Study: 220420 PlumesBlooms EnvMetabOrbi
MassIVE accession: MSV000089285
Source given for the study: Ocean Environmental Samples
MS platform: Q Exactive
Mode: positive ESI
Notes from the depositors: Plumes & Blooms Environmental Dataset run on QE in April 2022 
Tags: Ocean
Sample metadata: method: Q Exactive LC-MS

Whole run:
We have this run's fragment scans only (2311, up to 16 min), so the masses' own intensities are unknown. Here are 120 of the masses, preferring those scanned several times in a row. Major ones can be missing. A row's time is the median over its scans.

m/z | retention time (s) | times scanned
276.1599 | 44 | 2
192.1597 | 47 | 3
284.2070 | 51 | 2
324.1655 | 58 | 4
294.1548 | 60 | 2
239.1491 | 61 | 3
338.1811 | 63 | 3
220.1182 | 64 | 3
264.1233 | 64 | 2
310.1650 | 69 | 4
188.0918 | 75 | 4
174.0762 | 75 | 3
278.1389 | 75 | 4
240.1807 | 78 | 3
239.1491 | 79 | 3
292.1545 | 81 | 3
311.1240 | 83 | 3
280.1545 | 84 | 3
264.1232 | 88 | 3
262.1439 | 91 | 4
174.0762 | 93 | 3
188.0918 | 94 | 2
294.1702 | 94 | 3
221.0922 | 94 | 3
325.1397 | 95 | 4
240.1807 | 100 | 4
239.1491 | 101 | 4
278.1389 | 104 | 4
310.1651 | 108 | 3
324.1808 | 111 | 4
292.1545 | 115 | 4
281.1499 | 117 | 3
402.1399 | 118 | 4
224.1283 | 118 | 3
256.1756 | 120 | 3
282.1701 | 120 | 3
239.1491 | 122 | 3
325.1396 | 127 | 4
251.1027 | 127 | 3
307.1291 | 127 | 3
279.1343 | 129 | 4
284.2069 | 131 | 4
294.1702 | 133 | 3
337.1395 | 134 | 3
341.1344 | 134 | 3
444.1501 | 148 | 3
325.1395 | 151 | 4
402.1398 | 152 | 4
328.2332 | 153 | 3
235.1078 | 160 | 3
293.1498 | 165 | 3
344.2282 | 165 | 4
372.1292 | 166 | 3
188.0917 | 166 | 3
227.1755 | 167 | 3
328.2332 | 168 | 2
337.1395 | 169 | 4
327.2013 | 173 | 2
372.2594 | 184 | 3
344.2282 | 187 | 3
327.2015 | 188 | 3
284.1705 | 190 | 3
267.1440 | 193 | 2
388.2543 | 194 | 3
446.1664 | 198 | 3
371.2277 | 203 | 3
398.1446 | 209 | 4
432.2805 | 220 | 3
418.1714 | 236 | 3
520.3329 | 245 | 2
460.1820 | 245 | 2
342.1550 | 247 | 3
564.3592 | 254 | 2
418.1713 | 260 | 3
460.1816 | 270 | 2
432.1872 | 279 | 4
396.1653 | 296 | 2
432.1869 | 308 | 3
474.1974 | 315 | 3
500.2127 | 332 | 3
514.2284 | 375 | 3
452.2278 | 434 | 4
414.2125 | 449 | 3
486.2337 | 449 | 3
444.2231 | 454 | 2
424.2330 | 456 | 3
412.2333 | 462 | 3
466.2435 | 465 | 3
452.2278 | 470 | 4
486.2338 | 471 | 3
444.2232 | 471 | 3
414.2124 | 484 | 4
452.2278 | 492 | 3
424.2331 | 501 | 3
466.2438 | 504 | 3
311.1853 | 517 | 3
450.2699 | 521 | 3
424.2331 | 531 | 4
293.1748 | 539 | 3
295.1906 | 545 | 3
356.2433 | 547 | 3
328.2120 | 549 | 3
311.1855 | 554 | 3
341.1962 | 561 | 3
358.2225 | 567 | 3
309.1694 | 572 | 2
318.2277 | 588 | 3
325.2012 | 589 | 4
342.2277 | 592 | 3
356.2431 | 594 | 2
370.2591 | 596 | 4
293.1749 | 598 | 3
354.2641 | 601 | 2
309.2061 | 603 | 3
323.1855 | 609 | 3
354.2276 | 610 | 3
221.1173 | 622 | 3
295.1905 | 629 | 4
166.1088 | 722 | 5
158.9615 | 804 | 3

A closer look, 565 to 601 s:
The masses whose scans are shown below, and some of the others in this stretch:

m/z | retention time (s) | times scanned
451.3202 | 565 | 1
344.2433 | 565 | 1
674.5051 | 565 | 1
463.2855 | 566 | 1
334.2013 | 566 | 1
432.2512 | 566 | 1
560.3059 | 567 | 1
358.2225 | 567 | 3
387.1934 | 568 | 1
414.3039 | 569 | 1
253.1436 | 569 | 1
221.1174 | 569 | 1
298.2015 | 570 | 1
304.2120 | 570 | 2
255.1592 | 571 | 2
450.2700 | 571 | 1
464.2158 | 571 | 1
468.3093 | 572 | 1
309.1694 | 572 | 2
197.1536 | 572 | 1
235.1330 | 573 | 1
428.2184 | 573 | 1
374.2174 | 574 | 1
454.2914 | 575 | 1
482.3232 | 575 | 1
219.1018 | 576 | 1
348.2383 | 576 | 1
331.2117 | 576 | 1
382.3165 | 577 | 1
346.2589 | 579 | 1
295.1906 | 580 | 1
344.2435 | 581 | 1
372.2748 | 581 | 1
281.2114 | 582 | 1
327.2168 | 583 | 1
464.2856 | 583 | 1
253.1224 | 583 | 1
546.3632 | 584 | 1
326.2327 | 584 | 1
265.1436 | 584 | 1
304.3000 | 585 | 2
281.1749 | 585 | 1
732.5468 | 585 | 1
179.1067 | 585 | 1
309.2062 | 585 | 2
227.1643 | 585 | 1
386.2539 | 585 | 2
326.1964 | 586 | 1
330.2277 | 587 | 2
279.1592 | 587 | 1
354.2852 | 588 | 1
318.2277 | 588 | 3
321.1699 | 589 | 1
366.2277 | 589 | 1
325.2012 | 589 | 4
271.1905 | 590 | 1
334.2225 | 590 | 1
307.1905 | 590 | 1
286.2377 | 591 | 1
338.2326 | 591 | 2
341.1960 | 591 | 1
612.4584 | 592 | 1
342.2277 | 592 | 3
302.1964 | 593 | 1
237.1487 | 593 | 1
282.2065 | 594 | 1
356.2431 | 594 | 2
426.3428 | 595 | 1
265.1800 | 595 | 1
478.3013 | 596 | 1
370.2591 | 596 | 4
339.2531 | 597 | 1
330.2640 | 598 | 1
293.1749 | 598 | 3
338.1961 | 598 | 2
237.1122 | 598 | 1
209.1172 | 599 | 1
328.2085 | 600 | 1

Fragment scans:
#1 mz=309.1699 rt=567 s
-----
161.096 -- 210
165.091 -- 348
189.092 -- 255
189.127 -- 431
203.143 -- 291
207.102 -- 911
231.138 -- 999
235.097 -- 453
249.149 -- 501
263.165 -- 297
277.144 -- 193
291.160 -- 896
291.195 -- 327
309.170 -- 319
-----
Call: Ion formula C17H25O5+; adduct and structure open.
Assigned peaks: m/z 309.170 C17H25O5+ (precursor); m/z 291.160 C17H23O4+; m/z 277.144 C16H21O4+; m/z 263.165 C16H23O3+; m/z 249.149 C15H21O3+; m/z 235.097 C13H15O4+; m/z 231.138 C15H19O2+; m/z 207.102 C12H15O3+; m/z 203.143 C14H19O+; m/z 189.127 C13H17O+; m/z 189.092 C12H13O2+; m/z 165.091 C10H13O2+; m/z 161.096 C11H13O+

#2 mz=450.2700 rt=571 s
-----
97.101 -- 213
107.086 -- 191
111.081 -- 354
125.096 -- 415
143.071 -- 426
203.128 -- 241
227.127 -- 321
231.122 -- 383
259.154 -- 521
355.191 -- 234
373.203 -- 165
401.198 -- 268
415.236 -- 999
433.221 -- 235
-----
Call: Ion formula C21H40NO9+; adduct and structure open.
Assigned peaks: m/z 259.154 C13H23O5+; m/z 231.122 C11H19O5+; m/z 203.128 C10H19O4+; m/z 143.071 C7H11O3+; m/z 125.096 C8H13O+; m/z 111.081 C7H11O+; m/z 107.086 C8H11+; m/z 97.101 C7H13+

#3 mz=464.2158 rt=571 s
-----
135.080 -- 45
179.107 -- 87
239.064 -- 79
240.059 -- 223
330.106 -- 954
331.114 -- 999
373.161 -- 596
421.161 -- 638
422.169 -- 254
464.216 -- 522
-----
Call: C30H30N3S+; most likely C30H29N3S as [M+H]+. No structure assigned. A better scan would help confirm this.
Assigned peaks: m/z 464.216 C30H30N3S+ (precursor); m/z 422.169 C27H24N3S+; m/z 421.161 C27H23N3S+•; m/z 373.161 C23H23N3S+•; m/z 331.114 C20H17N3S+•; m/z 330.106 C20H16N3S+; m/z 240.059 C13H10N3S+; m/z 239.064 C14H11N2S+

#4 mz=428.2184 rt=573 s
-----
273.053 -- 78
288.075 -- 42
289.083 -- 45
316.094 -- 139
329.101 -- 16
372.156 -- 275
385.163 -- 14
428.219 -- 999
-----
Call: Best ion formula, uncertain: C23H30N3O5+. Another ion of the same compound would help confirm this.
Assigned peaks: m/z 428.219 C23H30N3O5+ (precursor); m/z 372.156 C19H22N3O5+; m/z 316.094 C15H14N3O5+; m/z 289.083 C14H13N2O5+; m/z 288.075 C14H12N2O5+•

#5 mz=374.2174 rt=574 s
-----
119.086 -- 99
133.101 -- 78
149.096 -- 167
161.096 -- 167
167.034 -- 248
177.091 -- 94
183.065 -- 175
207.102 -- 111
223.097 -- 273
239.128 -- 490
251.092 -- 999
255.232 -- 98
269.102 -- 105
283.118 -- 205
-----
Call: C18H32NO7+; most likely C18H28O7 as [M+NH4]+. No structure assigned. Much of the strong signal is not assigned to this ion.

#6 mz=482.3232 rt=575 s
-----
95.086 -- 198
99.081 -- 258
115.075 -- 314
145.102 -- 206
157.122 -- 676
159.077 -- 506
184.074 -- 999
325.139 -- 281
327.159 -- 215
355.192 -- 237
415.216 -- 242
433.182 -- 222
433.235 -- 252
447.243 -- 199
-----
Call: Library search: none. No formula scored well. Small ions: 159.077 C6H11N2O3+, 157.122 C9H17O2+, 145.102 C11H13+, 115.075 C6H11O2+, 99.081 C6H11O+, 95.086 C7H11+.

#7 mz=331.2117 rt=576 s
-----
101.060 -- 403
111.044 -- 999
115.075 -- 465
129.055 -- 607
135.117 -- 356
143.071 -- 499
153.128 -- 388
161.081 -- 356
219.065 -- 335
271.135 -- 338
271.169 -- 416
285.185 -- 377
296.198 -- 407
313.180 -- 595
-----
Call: C17H31O6+; most likely C17H30O6 as [M+H]+. No structure assigned. A better scan would help confirm this.
Assigned peaks: m/z 296.198 C17H28O4+•; m/z 161.081 C7H13O4+; m/z 153.128 C10H17O+; m/z 143.071 C7H11O3+; m/z 135.117 C10H15+; m/z 129.055 C6H9O3+; m/z 115.075 C6H11O2+; m/z 111.044 C6H7O2+; m/z 101.060 C5H9O2+

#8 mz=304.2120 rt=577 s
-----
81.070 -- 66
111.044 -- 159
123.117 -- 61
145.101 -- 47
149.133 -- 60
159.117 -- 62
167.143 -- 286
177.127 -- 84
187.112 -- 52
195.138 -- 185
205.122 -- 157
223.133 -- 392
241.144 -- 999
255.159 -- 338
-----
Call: Ion formula C15H30NO5+; adduct and structure open.
Assigned peaks: m/z 255.159 C14H23O4+; m/z 241.144 C13H21O4+; m/z 223.133 C13H19O3+; m/z 205.122 C13H17O2+; m/z 195.138 C12H19O2+; m/z 187.112 C13H15O+; m/z 177.127 C12H17O+; m/z 167.143 C11H19O+; m/z 159.117 C12H15+; m/z 149.133 C11H17+; m/z 145.101 C11H13+; m/z 123.117 C9H15+; m/z 111.044 C6H7O2+; m/z 81.070 C6H9+

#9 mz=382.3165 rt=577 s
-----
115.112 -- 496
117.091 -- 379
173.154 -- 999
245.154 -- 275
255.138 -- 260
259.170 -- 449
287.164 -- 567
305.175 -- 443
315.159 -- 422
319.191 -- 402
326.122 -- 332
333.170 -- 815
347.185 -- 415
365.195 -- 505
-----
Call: Ion formula C19H44NO6+; adduct and structure open. A better scan would help confirm this. Much of the strong signal is not assigned to this ion.

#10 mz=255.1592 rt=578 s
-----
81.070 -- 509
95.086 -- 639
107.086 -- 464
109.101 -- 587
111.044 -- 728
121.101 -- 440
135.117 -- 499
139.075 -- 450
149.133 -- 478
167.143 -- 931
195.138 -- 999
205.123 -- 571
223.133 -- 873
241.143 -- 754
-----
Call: Ion formula C14H23O4+; adduct and structure open. Possibly formed in the source.
Assigned peaks: m/z 241.143 C13H21O4+; m/z 223.133 C13H19O3+; m/z 205.123 C13H17O2+; m/z 195.138 C12H19O2+; m/z 167.143 C11H19O+; m/z 149.133 C11H17+; m/z 139.075 C8H11O2+; m/z 135.117 C10H15+; m/z 121.101 C9H13+; m/z 111.044 C6H7O2+; m/z 109.101 C8H13+; m/z 107.086 C8H11+; m/z 95.086 C7H11+; m/z 81.070 C6H9+

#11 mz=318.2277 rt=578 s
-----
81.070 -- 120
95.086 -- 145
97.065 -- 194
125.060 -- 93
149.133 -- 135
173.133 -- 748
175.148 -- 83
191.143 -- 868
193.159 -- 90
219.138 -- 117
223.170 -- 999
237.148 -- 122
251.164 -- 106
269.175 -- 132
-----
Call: Ion formula C16H32NO5+; adduct and structure open.
Assigned peaks: m/z 269.175 C15H25O4+; m/z 251.164 C15H23O3+; m/z 237.148 C14H21O3+; m/z 223.170 C14H23O2+; m/z 219.138 C14H19O2+; m/z 193.159 C13H21O+; m/z 191.143 C13H19O+; m/z 175.148 C13H19+; m/z 173.133 C13H17+; m/z 149.133 C11H17+; m/z 125.060 C7H9O2+; m/z 97.065 C6H9O+; m/z 95.086 C7H11+; m/z 81.070 C6H9+

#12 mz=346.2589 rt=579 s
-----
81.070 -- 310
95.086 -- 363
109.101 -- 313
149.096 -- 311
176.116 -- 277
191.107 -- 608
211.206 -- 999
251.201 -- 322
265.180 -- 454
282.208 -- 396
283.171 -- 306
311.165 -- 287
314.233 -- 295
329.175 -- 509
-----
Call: Best ion formula, uncertain: C18H36NO5+.
Assigned peaks: m/z 314.233 C17H32NO4+; m/z 265.180 C16H25O3+; m/z 251.201 C16H27O2+; m/z 211.206 C14H27O+; m/z 149.096 C10H13O+; m/z 109.101 C8H13+; m/z 95.086 C7H11+; m/z 81.070 C6H9+

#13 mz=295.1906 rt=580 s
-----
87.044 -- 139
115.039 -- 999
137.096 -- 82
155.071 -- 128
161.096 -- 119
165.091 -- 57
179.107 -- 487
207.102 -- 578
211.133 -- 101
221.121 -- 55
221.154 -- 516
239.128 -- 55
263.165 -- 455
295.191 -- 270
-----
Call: Ion formula C17H27O4+; adduct and structure open.
Assigned peaks: m/z 295.191 C17H27O4+ (precursor); m/z 263.165 C16H23O3+; m/z 239.128 C13H19O4+; m/z 221.154 C14H21O2+; m/z 211.133 C12H19O3+; m/z 207.102 C12H15O3+; m/z 179.107 C11H15O2+; m/z 165.091 C10H13O2+; m/z 161.096 C11H13O+; m/z 155.071 C8H11O3+; m/z 137.096 C9H13O+; m/z 115.039 C5H7O3+; m/z 87.044 C4H7O2+

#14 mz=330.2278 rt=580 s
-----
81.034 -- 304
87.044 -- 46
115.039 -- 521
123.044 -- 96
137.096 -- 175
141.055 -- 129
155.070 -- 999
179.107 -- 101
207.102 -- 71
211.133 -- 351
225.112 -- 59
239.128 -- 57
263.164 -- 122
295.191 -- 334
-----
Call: C17H32NO5+; most likely C17H28O5 as [M+NH4]+. No structure assigned.
Assigned peaks: m/z 295.191 C17H27O4+; m/z 263.164 C16H23O3+; m/z 211.133 C12H19O3+; m/z 179.107 C11H15O2+; m/z 155.070 C8H11O3+; m/z 141.055 C7H9O3+; m/z 137.096 C9H13O+; m/z 123.044 C7H7O2+; m/z 115.039 C5H7O3+; m/z 87.044 C4H7O2+; m/z 81.034 C5H5O+

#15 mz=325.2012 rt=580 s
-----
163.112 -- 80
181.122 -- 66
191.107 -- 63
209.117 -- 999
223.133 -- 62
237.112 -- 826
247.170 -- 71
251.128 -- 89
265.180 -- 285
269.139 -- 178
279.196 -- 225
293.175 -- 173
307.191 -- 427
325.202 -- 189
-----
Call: Ion formula C18H29O5+; adduct and structure open.
Assigned peaks: m/z 325.202 C18H29O5+ (precursor); m/z 307.191 C18H27O4+; m/z 293.175 C17H25O4+; m/z 279.196 C17H27O3+; m/z 269.139 C14H21O5+; m/z 265.180 C16H25O3+; m/z 251.128 C14H19O4+; m/z 247.170 C16H23O2+; m/z 237.112 C13H17O4+; m/z 223.133 C13H19O3+; m/z 209.117 C12H17O3+; m/z 191.107 C12H15O2+; m/z 181.122 C11H17O2+; m/z 163.112 C11H15O+

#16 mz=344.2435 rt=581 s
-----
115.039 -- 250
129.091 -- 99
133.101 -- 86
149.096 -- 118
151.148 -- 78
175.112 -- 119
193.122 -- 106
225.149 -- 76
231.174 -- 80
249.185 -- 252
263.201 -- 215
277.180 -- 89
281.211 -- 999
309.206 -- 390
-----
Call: Ion formula C18H34NO5+; adduct and structure open.
Assigned peaks: m/z 309.206 C18H29O4+; m/z 281.211 C17H29O3+; m/z 277.180 C17H25O3+; m/z 263.201 C17H27O2+; m/z 249.185 C16H25O2+; m/z 231.174 C16H23O+; m/z 225.149 C13H21O3+; m/z 175.112 C12H15O+; m/z 151.148 C11H19+; m/z 149.096 C10H13O+; m/z 133.101 C10H13+; m/z 129.091 C7H13O2+; m/z 115.039 C5H7O3+

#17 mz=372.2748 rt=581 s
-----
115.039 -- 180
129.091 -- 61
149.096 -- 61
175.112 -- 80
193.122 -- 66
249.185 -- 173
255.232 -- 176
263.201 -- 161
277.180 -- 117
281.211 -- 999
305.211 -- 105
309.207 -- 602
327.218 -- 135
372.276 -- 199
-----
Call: Best ion formula, uncertain: C20H38NO5+.
Assigned peaks: m/z 372.276 C20H38NO5+ (precursor); m/z 309.207 C18H29O4+; m/z 305.211 C19H29O3+; m/z 281.211 C17H29O3+; m/z 277.180 C17H25O3+; m/z 263.201 C17H27O2+; m/z 255.232 C16H31O2+; m/z 193.122 C12H17O2+; m/z 175.112 C12H15O+; m/z 149.096 C10H13O+; m/z 129.091 C7H13O2+; m/z 115.039 C5H7O3+

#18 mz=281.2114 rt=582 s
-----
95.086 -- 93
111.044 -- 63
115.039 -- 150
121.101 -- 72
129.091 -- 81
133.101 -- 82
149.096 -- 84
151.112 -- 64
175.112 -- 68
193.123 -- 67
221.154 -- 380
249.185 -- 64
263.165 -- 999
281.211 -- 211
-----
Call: Ion formula C17H29O3+; adduct and structure open.

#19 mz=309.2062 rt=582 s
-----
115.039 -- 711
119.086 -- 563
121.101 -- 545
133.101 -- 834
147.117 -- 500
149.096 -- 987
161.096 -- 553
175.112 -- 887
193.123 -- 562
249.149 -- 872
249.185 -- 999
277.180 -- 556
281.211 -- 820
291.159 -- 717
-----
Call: Ion formula C18H29O4+; adduct and structure open.
Assigned peaks: m/z 281.211 C17H29O3+; m/z 277.180 C17H25O3+; m/z 249.185 C16H25O2+; m/z 249.149 C15H21O3+; m/z 193.123 C12H17O2+; m/z 175.112 C12H15O+; m/z 161.096 C11H13O+; m/z 149.096 C10H13O+; m/z 147.117 C11H15+; m/z 133.101 C10H13+; m/z 121.101 C9H13+; m/z 119.086 C9H11+; m/z 115.039 C5H7O3+

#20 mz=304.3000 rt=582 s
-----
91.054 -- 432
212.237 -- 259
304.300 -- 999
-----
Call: Benzododecinium, CCCCCCCCCCCC[N+](C)(C)Cc1ccccc1 or a close isomer (C21H38N, [M]+). Likely class: Benzene and substituted derivatives.
Assigned peaks: m/z 304.300 C21H38N+ (precursor); m/z 212.237 C14H30N+; m/z 91.054 C7H7+

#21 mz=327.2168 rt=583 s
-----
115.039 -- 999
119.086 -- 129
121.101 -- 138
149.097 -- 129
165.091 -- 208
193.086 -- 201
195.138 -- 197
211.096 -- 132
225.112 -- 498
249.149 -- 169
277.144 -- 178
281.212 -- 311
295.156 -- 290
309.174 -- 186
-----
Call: C18H31O5+; most likely C18H30O5 as [M+H]+. No structure assigned.
Assigned peaks: m/z 281.212 C17H29O3+; m/z 249.149 C15H21O3+; m/z 225.112 C12H17O4+; m/z 211.096 C11H15O4+; m/z 195.138 C12H19O2+; m/z 165.091 C10H13O2+; m/z 149.097 C10H13O+; m/z 121.101 C9H13+; m/z 119.086 C9H11+; m/z 115.039 C5H7O3+

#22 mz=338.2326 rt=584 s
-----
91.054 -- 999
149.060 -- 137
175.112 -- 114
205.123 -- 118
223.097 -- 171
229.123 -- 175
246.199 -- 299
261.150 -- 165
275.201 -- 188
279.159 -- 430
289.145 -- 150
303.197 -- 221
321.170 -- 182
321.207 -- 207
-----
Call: C19H32NO4+; most likely C19H28O4 as [M+NH4]+. No structure assigned.
Assigned peaks: m/z 321.207 C19H29O4+; m/z 279.159 C16H23O4+; m/z 275.201 C18H27O2+; m/z 261.150 C16H21O3+; m/z 246.199 C17H26O+•; m/z 223.097 C12H15O4+; m/z 205.123 C13H17O2+; m/z 175.112 C12H15O+; m/z 149.060 C9H9O2+; m/z 91.054 C7H7+

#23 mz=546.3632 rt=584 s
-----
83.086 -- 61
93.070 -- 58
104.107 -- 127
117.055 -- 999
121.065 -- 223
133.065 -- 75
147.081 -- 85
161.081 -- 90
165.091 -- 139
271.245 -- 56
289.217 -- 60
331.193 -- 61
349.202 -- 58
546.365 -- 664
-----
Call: C28H52NO9+; most likely C28H48O9 as [M+NH4]+. No structure assigned.
Assigned peaks: m/z 546.365 C28H52NO9+ (precursor); m/z 289.217 C19H29O2+; m/z 165.091 C10H13O2+; m/z 161.081 C7H13O4+; m/z 147.081 C10H11O+; m/z 133.065 C9H9O+; m/z 121.065 C8H9O+; m/z 117.055 C5H9O3+; m/z 93.070 C7H9+; m/z 83.086 C6H11+

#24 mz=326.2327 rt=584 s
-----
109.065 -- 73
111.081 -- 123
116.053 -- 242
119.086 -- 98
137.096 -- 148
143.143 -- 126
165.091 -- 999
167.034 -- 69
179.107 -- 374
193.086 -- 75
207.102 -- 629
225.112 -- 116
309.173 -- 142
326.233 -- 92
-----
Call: C18H32NO4+; most likely C18H28O4 as [M+NH4]+. No structure assigned.
Assigned peaks: m/z 326.233 C18H32NO4+ (precursor); m/z 225.112 C12H17O4+; m/z 179.107 C11H15O2+; m/z 167.034 C8H7O4+; m/z 165.091 C10H13O2+; m/z 143.143 C9H19O+; m/z 137.096 C9H13O+; m/z 119.086 C9H11+; m/z 111.081 C7H11O+; m/z 109.065 C7H9O+

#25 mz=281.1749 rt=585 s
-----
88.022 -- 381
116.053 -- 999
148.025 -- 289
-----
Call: Ion formula C16H25O4+; adduct and structure open. A better scan would help confirm this. Much of the strong signal is not assigned to this ion.

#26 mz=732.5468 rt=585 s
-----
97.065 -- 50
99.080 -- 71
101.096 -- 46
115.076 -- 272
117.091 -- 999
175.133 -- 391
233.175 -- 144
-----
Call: Likely PPG (12), CC(O)COC(C)COC(C)COC(C)COC(C)COC(C)COC(C)COC(C)COC(C)COC(C)COC(C)COC(C)CO (C36H74O13, [M+NH4]+).
Assigned peaks: m/z 233.175 C12H25O4+; m/z 175.133 C9H19O3+; m/z 117.091 C6H13O2+; m/z 115.076 C6H11O2+; m/z 101.096 C6H13O+; m/z 99.080 C6H11O+; m/z 97.065 C6H9O+
Candidates for C36H74O13 [M+NH4]+, with the chance of each: PPG (12), CC(O)COC(C)COC(C)COC(C)COC(C)COC(C)COC(C)COC(C)COC(C)COC(C)COC(C)COC(C)CO, p=0.89; none of these, p=0.11

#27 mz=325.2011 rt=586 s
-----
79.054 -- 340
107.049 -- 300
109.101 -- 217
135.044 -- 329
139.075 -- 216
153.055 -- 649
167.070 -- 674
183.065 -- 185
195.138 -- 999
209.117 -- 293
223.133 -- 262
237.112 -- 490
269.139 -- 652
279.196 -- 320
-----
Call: Ion formula C18H29O5+; adduct and structure open.
Assigned peaks: m/z 279.196 C17H27O3+; m/z 269.139 C14H21O5+; m/z 237.112 C13H17O4+; m/z 223.133 C13H19O3+; m/z 209.117 C12H17O3+; m/z 195.138 C12H19O2+; m/z 183.065 C9H11O4+; m/z 167.070 C9H11O3+; m/z 153.055 C8H9O3+; m/z 139.075 C8H11O2+; m/z 135.044 C8H7O2+; m/z 109.101 C8H13+; m/z 107.049 C7H7O+; m/z 79.054 C6H7+

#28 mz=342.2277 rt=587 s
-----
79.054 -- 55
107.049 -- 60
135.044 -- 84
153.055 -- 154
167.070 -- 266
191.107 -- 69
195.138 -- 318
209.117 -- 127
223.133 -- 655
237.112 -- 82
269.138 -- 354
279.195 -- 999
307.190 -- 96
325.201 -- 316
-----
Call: C18H32NO5+; most likely C18H28O5 as [M+NH4]+. No structure assigned.
Assigned peaks: m/z 325.201 C18H29O5+; m/z 307.190 C18H27O4+; m/z 279.195 C17H27O3+; m/z 269.138 C14H21O5+; m/z 223.133 C13H19O3+; m/z 209.117 C12H17O3+; m/z 195.138 C12H19O2+; m/z 167.070 C9H11O3+; m/z 153.055 C8H9O3+; m/z 135.044 C8H7O2+; m/z 107.049 C7H7O+; m/z 79.054 C6H7+

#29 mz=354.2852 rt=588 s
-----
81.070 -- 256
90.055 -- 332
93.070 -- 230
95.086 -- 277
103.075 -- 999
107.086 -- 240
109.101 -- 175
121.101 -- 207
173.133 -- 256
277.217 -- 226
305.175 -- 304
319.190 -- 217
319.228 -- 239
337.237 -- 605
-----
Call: Best ion formula, uncertain: C17H40NO6+. This spectrum alone may not be enough to confirm it.
Assigned peaks: m/z 173.133 C13H17+; m/z 121.101 C9H13+; m/z 109.101 C8H13+; m/z 107.086 C8H11+; m/z 103.075 C5H11O2+; m/z 95.086 C7H11+; m/z 93.070 C7H9+; m/z 81.070 C6H9+

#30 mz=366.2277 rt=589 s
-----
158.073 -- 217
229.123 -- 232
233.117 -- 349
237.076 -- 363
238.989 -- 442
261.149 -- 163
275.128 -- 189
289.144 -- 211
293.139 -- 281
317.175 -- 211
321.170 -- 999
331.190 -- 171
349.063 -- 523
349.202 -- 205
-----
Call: C20H32NO5+; most likely C20H28O5 as [M+NH4]+. No structure assigned.
Assigned peaks: m/z 349.202 C20H29O5+; m/z 331.190 C20H27O4+; m/z 321.170 C18H25O5+; m/z 317.175 C19H25O4+; m/z 293.139 C16H21O5+; m/z 289.144 C17H21O4+; m/z 261.149 C16H21O3+; m/z 237.076 C12H13O5+; m/z 233.117 C14H17O3+; m/z 158.073 C11H10O+•

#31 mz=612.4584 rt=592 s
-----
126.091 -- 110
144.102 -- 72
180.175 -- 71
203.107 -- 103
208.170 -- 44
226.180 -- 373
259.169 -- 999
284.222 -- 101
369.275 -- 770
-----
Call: Best ion formula, uncertain: C33H62N3O7+.
Assigned peaks: m/z 369.275 C20H37N2O4+; m/z 284.222 C16H30NO3+; m/z 259.169 C17H23O2+; m/z 226.180 C13H24NO2+; m/z 208.170 C13H22NO+; m/z 203.107 C13H15O2+; m/z 180.175 C12H22N+; m/z 144.102 C7H14NO2+; m/z 126.091 C7H12NO+

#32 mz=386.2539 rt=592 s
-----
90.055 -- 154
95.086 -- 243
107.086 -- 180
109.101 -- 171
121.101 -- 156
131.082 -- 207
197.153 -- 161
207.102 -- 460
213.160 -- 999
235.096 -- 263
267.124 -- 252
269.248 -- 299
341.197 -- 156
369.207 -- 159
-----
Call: Best ion formula, uncertain: C20H36NO6+.
Assigned peaks: m/z 341.197 C18H29O6+; m/z 269.248 C17H33O2+; m/z 207.102 C12H15O3+; m/z 197.153 C12H21O2+; m/z 121.101 C9H13+; m/z 109.101 C8H13+; m/z 107.086 C8H11+; m/z 95.086 C7H11+
Candidates for C20H32O6 [M+NH4]+, with the chance of each: C=C1CCC2C(C)(CO)C(O)CCC2(C)C1CC(O)C1C(=O)OCC1O, p=0.13; none of these, p=0.87

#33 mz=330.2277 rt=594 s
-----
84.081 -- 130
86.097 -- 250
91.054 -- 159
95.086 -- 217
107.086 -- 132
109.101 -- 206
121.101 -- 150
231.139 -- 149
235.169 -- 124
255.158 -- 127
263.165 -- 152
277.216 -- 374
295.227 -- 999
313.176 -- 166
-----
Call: Ion formula C17H32NO5+; adduct and structure open.
Assigned peaks: m/z 263.165 C16H23O3+; m/z 235.169 C15H23O2+; m/z 231.139 C15H19O2+; m/z 121.101 C9H13+; m/z 109.101 C8H13+; m/z 107.086 C8H11+; m/z 95.086 C7H11+; m/z 91.054 C7H7+

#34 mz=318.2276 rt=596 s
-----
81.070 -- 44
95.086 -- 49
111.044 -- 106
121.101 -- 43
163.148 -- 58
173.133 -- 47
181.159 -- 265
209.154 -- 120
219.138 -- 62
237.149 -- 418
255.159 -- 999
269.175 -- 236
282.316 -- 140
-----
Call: C16H32NO5+; most likely C16H28O5 as [M+NH4]+. No structure assigned.
Assigned peaks: m/z 269.175 C15H25O4+; m/z 255.159 C14H23O4+; m/z 237.149 C14H21O3+; m/z 219.138 C14H19O2+; m/z 209.154 C13H21O2+; m/z 181.159 C12H21O+; m/z 173.133 C13H17+; m/z 163.148 C12H19+; m/z 121.101 C9H13+; m/z 111.044 C6H7O2+; m/z 95.086 C7H11+; m/z 81.070 C6H9+

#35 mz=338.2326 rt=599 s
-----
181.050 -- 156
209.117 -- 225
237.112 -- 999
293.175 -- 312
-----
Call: Best ion formula, uncertain: C19H32NO4+.
Assigned peaks: m/z 293.175 C17H25O4+; m/z 237.112 C13H17O4+; m/z 209.117 C12H17O3+; m/z 181.050 C9H9O4+

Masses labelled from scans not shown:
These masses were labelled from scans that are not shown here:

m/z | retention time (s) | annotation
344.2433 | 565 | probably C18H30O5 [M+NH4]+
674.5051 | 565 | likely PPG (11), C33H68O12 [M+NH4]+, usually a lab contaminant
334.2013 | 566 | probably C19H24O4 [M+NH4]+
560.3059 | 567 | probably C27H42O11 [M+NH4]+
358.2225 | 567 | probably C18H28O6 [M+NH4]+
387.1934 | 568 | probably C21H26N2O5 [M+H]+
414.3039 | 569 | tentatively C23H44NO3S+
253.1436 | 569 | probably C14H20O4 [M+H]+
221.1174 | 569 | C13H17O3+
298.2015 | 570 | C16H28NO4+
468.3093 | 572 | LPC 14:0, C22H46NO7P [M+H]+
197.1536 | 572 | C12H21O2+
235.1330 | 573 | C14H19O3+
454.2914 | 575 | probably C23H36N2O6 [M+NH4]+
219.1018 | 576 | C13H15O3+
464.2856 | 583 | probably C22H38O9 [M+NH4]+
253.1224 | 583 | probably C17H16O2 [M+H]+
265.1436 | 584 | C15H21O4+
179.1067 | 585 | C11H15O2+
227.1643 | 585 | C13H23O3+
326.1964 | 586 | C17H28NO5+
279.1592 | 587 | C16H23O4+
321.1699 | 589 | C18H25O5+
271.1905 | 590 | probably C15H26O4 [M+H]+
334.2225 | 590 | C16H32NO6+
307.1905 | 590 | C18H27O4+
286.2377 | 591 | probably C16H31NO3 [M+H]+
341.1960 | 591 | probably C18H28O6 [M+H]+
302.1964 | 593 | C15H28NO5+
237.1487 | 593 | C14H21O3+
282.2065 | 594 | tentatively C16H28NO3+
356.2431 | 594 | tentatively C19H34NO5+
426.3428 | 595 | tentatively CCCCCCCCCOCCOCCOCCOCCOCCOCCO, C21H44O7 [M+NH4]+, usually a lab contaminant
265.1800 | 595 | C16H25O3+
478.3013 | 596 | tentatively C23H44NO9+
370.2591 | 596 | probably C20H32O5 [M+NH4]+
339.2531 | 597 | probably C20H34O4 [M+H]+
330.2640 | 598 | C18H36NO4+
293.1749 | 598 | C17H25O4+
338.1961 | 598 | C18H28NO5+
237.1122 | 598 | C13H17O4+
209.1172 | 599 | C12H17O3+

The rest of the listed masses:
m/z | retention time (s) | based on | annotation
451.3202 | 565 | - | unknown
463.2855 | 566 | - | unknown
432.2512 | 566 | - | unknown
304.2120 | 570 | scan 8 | C15H30NO5+
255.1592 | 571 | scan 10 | C14H23O4+
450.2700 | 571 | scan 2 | C21H40NO9+
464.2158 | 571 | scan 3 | probably C30H29N3S [M+H]+
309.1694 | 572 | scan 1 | C17H25O5+
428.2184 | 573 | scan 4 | tentatively C23H30N3O5+
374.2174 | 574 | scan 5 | probably C18H28O7 [M+NH4]+ (the spectrum may be mixed)
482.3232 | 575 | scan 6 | unknown
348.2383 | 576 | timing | probably [M+NH4]+ of the molecule that gives 331.2117 (C17H30O6)
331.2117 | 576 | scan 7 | probably C17H30O6 [M+H]+
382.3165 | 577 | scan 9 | probably C19H44NO6+ (the spectrum may be mixed)
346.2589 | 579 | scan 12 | tentatively C18H36NO5+
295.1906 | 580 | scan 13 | C17H27O4+
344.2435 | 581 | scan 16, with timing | probably [M+NH4]+ of the molecule that gives 327.2168 (C18H30O5)
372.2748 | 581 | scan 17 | tentatively C20H38NO5+
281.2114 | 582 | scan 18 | probably C17H29O3+
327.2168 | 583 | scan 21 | probably C18H30O5 [M+H]+
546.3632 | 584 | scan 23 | probably C28H48O9 [M+NH4]+
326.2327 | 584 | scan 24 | probably C18H28O4 [M+NH4]+
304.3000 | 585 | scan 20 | Benzododecinium or an isomer, C21H38N [M]+, usually a lab contaminant
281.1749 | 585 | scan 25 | probably C16H25O4+ (the spectrum may be mixed)
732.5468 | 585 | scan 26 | likely PPG (12), C36H74O13 [M+NH4]+, usually a lab contaminant
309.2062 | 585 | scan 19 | C18H29O4+
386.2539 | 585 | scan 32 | tentatively C20H36NO6+
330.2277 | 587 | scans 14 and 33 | probably C17H28O5 [M+NH4]+
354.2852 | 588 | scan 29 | tentatively C17H40NO6+
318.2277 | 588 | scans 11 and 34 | probably C16H28O5 [M+NH4]+
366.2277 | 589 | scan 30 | probably C20H28O5 [M+NH4]+
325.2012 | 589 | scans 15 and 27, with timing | probably [M+H]+ of the molecule that gives 342.2277 (C18H28O5)
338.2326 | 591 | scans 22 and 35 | probably C19H28O4 [M+NH4]+
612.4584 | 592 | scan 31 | tentatively C33H62N3O7+
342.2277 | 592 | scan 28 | probably C18H28O5 [M+NH4]+
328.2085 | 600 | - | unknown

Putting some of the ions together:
- At 576 s, 2 masses probably come from one molecule, C17H30O6: 331.2117 [M+H]+ and 348.2383 [M+NH4]+.
- At 583 s, 2 masses probably come from one molecule, C18H30O5: 327.2168 [M+H]+ and 344.2435 [M+NH4]+.
- At 592 s, 2 masses probably come from one molecule, C18H28O5: 342.2277 [M+NH4]+ and 325.2012 [M+H]+.